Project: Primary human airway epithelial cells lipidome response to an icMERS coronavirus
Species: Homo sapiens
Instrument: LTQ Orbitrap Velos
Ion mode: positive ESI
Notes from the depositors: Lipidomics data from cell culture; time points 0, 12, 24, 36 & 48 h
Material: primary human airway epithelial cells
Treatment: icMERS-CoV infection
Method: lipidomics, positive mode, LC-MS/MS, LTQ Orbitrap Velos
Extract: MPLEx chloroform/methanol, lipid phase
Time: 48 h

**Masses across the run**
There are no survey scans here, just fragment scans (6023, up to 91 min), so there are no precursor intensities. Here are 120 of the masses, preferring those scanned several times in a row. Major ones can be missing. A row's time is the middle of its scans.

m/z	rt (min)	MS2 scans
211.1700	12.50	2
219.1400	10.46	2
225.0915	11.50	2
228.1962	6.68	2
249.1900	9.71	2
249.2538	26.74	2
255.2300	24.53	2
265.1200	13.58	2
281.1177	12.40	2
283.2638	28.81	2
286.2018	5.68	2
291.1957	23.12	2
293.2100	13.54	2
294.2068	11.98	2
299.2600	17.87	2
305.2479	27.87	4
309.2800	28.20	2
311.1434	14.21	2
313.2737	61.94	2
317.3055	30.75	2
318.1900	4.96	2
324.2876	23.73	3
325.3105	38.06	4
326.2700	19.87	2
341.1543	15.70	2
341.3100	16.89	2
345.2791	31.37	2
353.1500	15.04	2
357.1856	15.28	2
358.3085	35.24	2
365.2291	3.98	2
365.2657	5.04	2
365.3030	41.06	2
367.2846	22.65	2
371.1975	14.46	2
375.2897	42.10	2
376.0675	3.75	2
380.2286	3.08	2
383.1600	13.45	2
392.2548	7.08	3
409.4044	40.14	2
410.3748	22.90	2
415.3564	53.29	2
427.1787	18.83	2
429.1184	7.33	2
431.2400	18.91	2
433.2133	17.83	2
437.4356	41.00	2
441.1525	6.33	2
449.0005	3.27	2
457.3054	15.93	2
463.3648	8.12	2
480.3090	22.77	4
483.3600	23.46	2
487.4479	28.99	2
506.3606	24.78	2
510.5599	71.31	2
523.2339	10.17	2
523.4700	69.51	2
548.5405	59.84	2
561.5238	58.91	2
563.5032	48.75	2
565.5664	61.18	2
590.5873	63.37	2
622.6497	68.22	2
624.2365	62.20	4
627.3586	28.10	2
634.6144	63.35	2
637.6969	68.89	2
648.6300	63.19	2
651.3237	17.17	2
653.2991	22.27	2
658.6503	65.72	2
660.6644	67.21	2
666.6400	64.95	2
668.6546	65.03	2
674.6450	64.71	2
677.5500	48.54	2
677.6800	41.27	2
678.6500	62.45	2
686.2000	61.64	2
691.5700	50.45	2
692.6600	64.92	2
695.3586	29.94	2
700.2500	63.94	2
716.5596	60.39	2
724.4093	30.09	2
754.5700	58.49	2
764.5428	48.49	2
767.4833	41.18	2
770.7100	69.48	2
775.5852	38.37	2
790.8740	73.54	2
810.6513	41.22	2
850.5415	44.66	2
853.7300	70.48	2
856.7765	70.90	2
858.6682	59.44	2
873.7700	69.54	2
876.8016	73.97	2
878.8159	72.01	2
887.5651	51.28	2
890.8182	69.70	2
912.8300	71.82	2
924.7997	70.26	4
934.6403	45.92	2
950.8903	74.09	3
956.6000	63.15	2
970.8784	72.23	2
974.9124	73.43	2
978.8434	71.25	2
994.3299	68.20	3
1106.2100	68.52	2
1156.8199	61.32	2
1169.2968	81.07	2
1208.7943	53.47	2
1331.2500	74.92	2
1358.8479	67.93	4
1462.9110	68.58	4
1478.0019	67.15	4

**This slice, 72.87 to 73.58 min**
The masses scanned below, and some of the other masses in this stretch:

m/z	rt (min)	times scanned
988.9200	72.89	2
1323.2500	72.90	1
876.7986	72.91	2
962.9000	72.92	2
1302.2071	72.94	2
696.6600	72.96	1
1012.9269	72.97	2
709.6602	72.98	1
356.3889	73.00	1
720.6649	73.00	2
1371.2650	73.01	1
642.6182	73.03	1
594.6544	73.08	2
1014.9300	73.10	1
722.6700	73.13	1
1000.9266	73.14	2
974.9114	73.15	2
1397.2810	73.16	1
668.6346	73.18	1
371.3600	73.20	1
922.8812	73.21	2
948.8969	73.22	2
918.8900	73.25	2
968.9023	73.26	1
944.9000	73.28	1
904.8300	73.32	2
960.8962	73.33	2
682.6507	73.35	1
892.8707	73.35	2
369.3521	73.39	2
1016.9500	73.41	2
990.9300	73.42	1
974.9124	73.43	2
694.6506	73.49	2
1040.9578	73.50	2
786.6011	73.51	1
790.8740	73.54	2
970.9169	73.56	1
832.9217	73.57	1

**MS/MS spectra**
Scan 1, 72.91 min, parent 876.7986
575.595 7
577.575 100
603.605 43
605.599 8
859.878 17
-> The ion is C55H106NO6+. A better scan would help confirm this.

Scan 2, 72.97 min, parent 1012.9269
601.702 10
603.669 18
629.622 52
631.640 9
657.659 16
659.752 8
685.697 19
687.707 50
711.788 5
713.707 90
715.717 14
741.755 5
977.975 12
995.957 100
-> Tentative composition C65H122NO6+.

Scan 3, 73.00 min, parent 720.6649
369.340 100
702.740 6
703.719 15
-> Tentative composition C49H86NO2+.
Peak formulas, by exact mass:
  m/z 369.340 C26H43N+•

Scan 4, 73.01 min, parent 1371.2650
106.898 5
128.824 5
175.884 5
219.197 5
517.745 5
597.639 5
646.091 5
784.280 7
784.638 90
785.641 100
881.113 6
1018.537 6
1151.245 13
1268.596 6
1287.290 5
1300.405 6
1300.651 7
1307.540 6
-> Tentative composition C94H164NO4+. This ion alone may not settle the call. Some main peaks are unassigned, so the spectrum may be mixed.

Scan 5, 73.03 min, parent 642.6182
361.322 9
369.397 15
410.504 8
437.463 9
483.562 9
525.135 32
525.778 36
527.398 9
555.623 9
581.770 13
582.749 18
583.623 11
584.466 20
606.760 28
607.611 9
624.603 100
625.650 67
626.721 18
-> Tentative composition C43H80NO2+.

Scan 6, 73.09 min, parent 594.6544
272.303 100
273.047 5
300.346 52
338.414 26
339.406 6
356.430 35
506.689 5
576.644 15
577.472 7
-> The ion is C40H84NO+. A better scan would help confirm this. Some main peaks are unassigned, so the spectrum may be mixed.

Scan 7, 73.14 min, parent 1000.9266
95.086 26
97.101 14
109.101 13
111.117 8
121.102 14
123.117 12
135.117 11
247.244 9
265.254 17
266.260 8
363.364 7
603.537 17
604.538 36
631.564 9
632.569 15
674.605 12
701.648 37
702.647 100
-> Lipid: TG 61:3 (C64H118O6, [M+NH4]+).
Peak formulas, by exact mass:
  m/z 95.086 C7H11+
  m/z 97.101 C7H13+
  m/z 109.101 C8H13+
  m/z 111.117 C8H15+
  m/z 121.102 C9H13+
  m/z 123.117 C9H15+
  m/z 135.117 C10H15+
  m/z 265.254 C18H33O+
  m/z 363.364 C25H47O+
  m/z 603.537 C39H71O4+
  m/z 631.564 C41H75O4+
  m/z 701.648 C46H85O4+

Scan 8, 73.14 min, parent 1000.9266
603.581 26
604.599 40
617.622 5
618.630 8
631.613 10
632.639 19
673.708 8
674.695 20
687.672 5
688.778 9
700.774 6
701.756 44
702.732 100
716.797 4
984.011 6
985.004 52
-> Tentative composition C64H122NO6+.

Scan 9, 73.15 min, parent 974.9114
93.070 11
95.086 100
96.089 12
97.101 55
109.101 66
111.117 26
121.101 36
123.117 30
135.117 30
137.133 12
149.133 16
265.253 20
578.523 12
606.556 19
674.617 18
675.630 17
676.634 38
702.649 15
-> C62H120NO6+; most likely C62H116O6 as [M+NH4]+. No structure assigned.
Peak formulas, by exact mass:
  m/z 93.070 C7H9+
  m/z 95.086 C7H11+
  m/z 97.101 C7H13+
  m/z 109.101 C8H13+
  m/z 111.117 C8H15+
  m/z 121.101 C9H13+
  m/z 123.117 C9H15+
  m/z 135.117 C10H15+
  m/z 137.133 C10H17+
  m/z 149.133 C11H17+
  m/z 265.253 C18H33O+
  m/z 675.630 C44H83O4+
  m/z 702.649 C46H86O4+•

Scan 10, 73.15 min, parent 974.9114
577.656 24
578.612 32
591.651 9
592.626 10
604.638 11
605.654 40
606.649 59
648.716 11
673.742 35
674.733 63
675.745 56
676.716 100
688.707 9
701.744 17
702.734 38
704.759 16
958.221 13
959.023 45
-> The ion is C62H120NO6+. A better scan would help confirm this.

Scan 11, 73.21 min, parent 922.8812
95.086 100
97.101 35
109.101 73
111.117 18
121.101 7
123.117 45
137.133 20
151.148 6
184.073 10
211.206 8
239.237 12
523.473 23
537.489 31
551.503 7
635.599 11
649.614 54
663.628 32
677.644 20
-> Level 3: TG 55:0 | C58H112O6 | [M+NH4]+.
Peak formulas, by exact mass:
  m/z 95.086 C7H11+
  m/z 97.101 C7H13+
  m/z 109.101 C8H13+
  m/z 111.117 C8H15+
  m/z 121.101 C9H13+
  m/z 123.117 C9H15+
  m/z 137.133 C10H17+
  m/z 151.148 C11H19+
  m/z 211.206 C14H27O+
  m/z 239.237 C16H31O+
  m/z 523.473 C33H63O4+
  m/z 537.489 C34H65O4+
  m/z 551.503 C35H67O4+
  m/z 635.599 C41H79O4+
  m/z 649.614 C42H81O4+
  m/z 663.628 C43H83O4+
  m/z 677.644 C44H85O4+

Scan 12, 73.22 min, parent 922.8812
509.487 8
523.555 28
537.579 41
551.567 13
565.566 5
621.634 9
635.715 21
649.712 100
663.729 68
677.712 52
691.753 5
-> Tentative composition C58H116NO6+.

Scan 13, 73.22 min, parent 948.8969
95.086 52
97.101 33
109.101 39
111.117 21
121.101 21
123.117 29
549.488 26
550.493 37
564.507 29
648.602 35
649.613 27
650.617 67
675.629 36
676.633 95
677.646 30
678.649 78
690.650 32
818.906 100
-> The ion is C60H118NO6+.
Peak formulas, by exact mass:
  m/z 95.086 C7H11+
  m/z 97.101 C7H13+
  m/z 109.101 C8H13+
  m/z 111.117 C8H15+
  m/z 121.101 C9H13+
  m/z 123.117 C9H15+
  m/z 549.488 C35H65O4+
  m/z 649.613 C42H81O4+
  m/z 675.629 C44H83O4+
  m/z 677.646 C44H85O4+
  m/z 818.906 C56H116NO+

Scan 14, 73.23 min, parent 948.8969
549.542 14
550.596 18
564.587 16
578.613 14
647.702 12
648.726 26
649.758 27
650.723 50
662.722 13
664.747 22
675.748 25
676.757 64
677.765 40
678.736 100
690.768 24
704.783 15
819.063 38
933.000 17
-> Tentative composition C60H118NO6+.

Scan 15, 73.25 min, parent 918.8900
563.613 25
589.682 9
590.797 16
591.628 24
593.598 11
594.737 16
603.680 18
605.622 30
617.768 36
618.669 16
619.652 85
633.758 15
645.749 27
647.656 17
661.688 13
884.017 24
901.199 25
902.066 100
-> Tentative composition C59H116NO5+. A better scan would help confirm this.

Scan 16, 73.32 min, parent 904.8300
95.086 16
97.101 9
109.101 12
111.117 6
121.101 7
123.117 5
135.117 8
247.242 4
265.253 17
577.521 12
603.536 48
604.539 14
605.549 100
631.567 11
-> triacylglycerol; TG 54:2; C57H106O6; [M+NH4]+. Sum composition; the individual chains are not resolved.
Peak formulas, by exact mass:
  m/z 95.086 C7H11+
  m/z 97.101 C7H13+
  m/z 109.101 C8H13+
  m/z 111.117 C8H15+
  m/z 121.101 C9H13+
  m/z 123.117 C9H15+
  m/z 135.117 C10H15+
  m/z 247.242 C18H31+
  m/z 265.253 C18H33O+
  m/z 577.521 C37H69O4+
  m/z 603.536 C39H71O4+
  m/z 605.549 C39H73O4+
  m/z 631.567 C41H75O4+

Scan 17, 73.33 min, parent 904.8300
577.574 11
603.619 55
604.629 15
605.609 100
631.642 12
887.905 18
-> The ion is C57H110NO6+. A better scan would help confirm this.
Peak formulas, by exact mass:
  m/z 631.642 C43H83O2+

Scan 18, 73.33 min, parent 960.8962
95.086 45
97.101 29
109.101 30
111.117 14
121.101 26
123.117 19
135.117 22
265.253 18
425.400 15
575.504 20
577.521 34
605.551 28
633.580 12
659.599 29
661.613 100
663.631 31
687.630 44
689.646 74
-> Level 3: TG 58:2 | C61H114O6 | [M+NH4]+. Only the total of carbons and double bonds is known.
Peak formulas, by exact mass:
  m/z 95.086 C7H11+
  m/z 97.101 C7H13+
  m/z 109.101 C8H13+
  m/z 111.117 C8H15+
  m/z 121.101 C9H13+
  m/z 123.117 C9H15+
  m/z 135.117 C10H15+
  m/z 265.253 C18H33O+
  m/z 425.400 C27H53O3+
  m/z 575.504 C37H67O4+
  m/z 577.521 C37H69O4+
  m/z 605.551 C39H73O4+
  m/z 633.580 C41H77O4+
  m/z 659.599 C43H79O4+
  m/z 661.613 C43H81O4+
  m/z 663.631 C43H83O4+
  m/z 687.630 C45H83O4+
  m/z 689.646 C45H85O4+

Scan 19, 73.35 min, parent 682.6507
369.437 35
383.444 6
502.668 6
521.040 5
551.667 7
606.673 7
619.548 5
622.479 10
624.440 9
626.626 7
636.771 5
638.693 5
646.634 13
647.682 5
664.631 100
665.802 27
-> Tentative composition C46H84NO2+.

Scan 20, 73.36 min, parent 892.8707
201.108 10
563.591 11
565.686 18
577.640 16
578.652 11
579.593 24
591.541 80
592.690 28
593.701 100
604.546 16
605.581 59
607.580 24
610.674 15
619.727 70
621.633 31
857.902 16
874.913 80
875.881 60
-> Tentative composition C57H114NO5+. A better scan would help confirm this.

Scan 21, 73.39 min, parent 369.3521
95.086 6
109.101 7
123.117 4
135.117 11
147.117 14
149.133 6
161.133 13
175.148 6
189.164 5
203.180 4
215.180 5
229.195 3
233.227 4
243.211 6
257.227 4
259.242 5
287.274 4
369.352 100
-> The ion is C27H45+.
Peak formulas, by exact mass:
  m/z 95.086 C7H11+
  m/z 109.101 C8H13+
  m/z 123.117 C9H15+
  m/z 135.117 C10H15+
  m/z 147.117 C11H15+
  m/z 149.133 C11H17+
  m/z 161.133 C12H17+
  m/z 175.148 C13H19+
  m/z 189.164 C14H21+
  m/z 203.180 C15H23+
  m/z 215.180 C16H23+
  m/z 229.195 C17H25+
  m/z 233.227 C17H29+
  m/z 243.211 C18H27+
  m/z 257.227 C19H29+
  m/z 259.242 C19H31+
  m/z 287.274 C21H35+
  m/z 369.352 C27H45+ precursor

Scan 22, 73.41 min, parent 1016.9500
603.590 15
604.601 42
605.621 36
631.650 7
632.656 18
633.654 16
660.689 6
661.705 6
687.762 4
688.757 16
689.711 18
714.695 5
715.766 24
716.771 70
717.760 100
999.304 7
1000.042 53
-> Tentative composition C65H124NO6+. What was isolated is the M+2 isotope of that ion.

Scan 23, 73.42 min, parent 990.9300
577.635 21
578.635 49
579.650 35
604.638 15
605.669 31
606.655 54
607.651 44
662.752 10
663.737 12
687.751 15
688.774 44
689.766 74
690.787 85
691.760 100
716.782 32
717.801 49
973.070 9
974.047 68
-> Tentative composition C63H122NO6+. What was isolated is the M+2 isotope of that ion.

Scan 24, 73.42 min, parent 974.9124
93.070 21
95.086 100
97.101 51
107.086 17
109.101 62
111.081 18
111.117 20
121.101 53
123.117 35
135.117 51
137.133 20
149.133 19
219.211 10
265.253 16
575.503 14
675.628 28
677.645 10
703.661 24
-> Lipid: TG 59:2 (C62H116O6, [M+NH4]+).
Peak formulas, by exact mass:
  m/z 93.070 C7H9+
  m/z 95.086 C7H11+
  m/z 97.101 C7H13+
  m/z 107.086 C8H11+
  m/z 109.101 C8H13+
  m/z 111.081 C7H11O+
  m/z 111.117 C8H15+
  m/z 121.101 C9H13+
  m/z 123.117 C9H15+
  m/z 135.117 C10H15+
  m/z 137.133 C10H17+
  m/z 149.133 C11H17+
  m/z 219.211 C16H27+
  m/z 265.253 C18H33O+
  m/z 575.503 C37H67O4+
  m/z 675.628 C44H83O4+
  m/z 677.645 C44H85O4+
  m/z 703.661 C46H87O4+

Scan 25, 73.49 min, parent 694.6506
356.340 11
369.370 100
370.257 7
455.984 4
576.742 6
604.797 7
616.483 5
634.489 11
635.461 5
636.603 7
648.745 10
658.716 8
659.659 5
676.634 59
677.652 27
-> Tentative composition C47H84NO2+.

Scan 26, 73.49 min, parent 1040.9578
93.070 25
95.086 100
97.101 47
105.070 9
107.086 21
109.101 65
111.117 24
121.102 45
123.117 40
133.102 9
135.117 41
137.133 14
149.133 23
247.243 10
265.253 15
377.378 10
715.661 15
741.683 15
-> C67H126NO6+; most likely C67H122O6 as [M+NH4]+. No structure assigned. Likely class: Glycerolipids.
Peak formulas, by exact mass:
  m/z 93.070 C7H9+
  m/z 95.086 C7H11+
  m/z 97.101 C7H13+
  m/z 105.070 C8H9+
  m/z 107.086 C8H11+
  m/z 109.101 C8H13+
  m/z 111.117 C8H15+
  m/z 121.102 C9H13+
  m/z 123.117 C9H15+
  m/z 133.102 C10H13+
  m/z 135.117 C10H15+
  m/z 137.133 C10H17+
  m/z 149.133 C11H17+
  m/z 247.243 C18H31+
  m/z 265.253 C18H33O+
  m/z 377.378 C26H49O+
  m/z 715.661 C47H87O4+

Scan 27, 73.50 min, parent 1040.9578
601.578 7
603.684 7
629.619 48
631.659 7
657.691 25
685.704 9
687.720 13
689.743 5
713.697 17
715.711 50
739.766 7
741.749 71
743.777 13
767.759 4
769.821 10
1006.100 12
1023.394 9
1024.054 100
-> Tentative composition C67H126NO6+.

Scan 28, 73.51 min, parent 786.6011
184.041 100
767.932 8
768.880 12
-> The ion is C44H85NO8P+. A better scan would help confirm this.

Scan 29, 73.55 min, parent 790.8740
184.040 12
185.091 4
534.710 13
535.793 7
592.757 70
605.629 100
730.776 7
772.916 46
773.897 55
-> Tentative composition C54H112NO+. A better scan would help confirm this.

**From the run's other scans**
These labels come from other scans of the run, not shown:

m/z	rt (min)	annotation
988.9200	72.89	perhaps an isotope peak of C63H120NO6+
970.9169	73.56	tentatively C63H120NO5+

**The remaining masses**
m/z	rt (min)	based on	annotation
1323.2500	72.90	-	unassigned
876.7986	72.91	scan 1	probably C55H106NO6+
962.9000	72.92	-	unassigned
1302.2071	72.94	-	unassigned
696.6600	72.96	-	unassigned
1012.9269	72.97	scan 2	tentatively C65H122NO6+
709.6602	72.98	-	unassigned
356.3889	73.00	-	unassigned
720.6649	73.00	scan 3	tentatively C49H86NO2+
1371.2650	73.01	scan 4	tentatively C94H164NO4+ (the spectrum may be mixed)
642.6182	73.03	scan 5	tentatively C43H80NO2+
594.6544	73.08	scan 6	probably C40H84NO+ (the spectrum may be mixed)
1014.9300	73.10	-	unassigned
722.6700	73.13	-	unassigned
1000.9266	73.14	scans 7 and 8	TG 61:3, C64H118O6 [M+NH4]+
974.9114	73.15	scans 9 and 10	probably C62H116O6 [M+NH4]+
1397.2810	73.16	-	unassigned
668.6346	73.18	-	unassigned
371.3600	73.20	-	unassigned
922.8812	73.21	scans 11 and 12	TG 55:0, C58H112O6 [M+NH4]+
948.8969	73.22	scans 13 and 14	C60H118NO6+
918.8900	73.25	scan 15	tentatively C59H116NO5+
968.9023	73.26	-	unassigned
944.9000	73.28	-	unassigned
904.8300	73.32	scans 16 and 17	TG 54:2, C57H106O6 [M+NH4]+
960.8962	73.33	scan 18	TG 58:2, C61H114O6 [M+NH4]+
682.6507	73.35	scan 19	tentatively C46H84NO2+
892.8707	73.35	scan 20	tentatively C57H114NO5+
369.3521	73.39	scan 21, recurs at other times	C27H45+ (perhaps background, or a peak's tail)
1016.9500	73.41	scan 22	perhaps an isotope peak of C65H124NO6+
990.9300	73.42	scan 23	perhaps an isotope peak of C63H122NO6+
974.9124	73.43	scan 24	TG 59:2, C62H116O6 [M+NH4]+
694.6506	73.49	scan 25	tentatively C47H84NO2+
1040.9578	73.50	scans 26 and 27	probably C67H122O6 [M+NH4]+
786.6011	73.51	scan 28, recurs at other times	probably C44H85NO8P+ (perhaps background, or a peak's tail)
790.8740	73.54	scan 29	tentatively C54H112NO+
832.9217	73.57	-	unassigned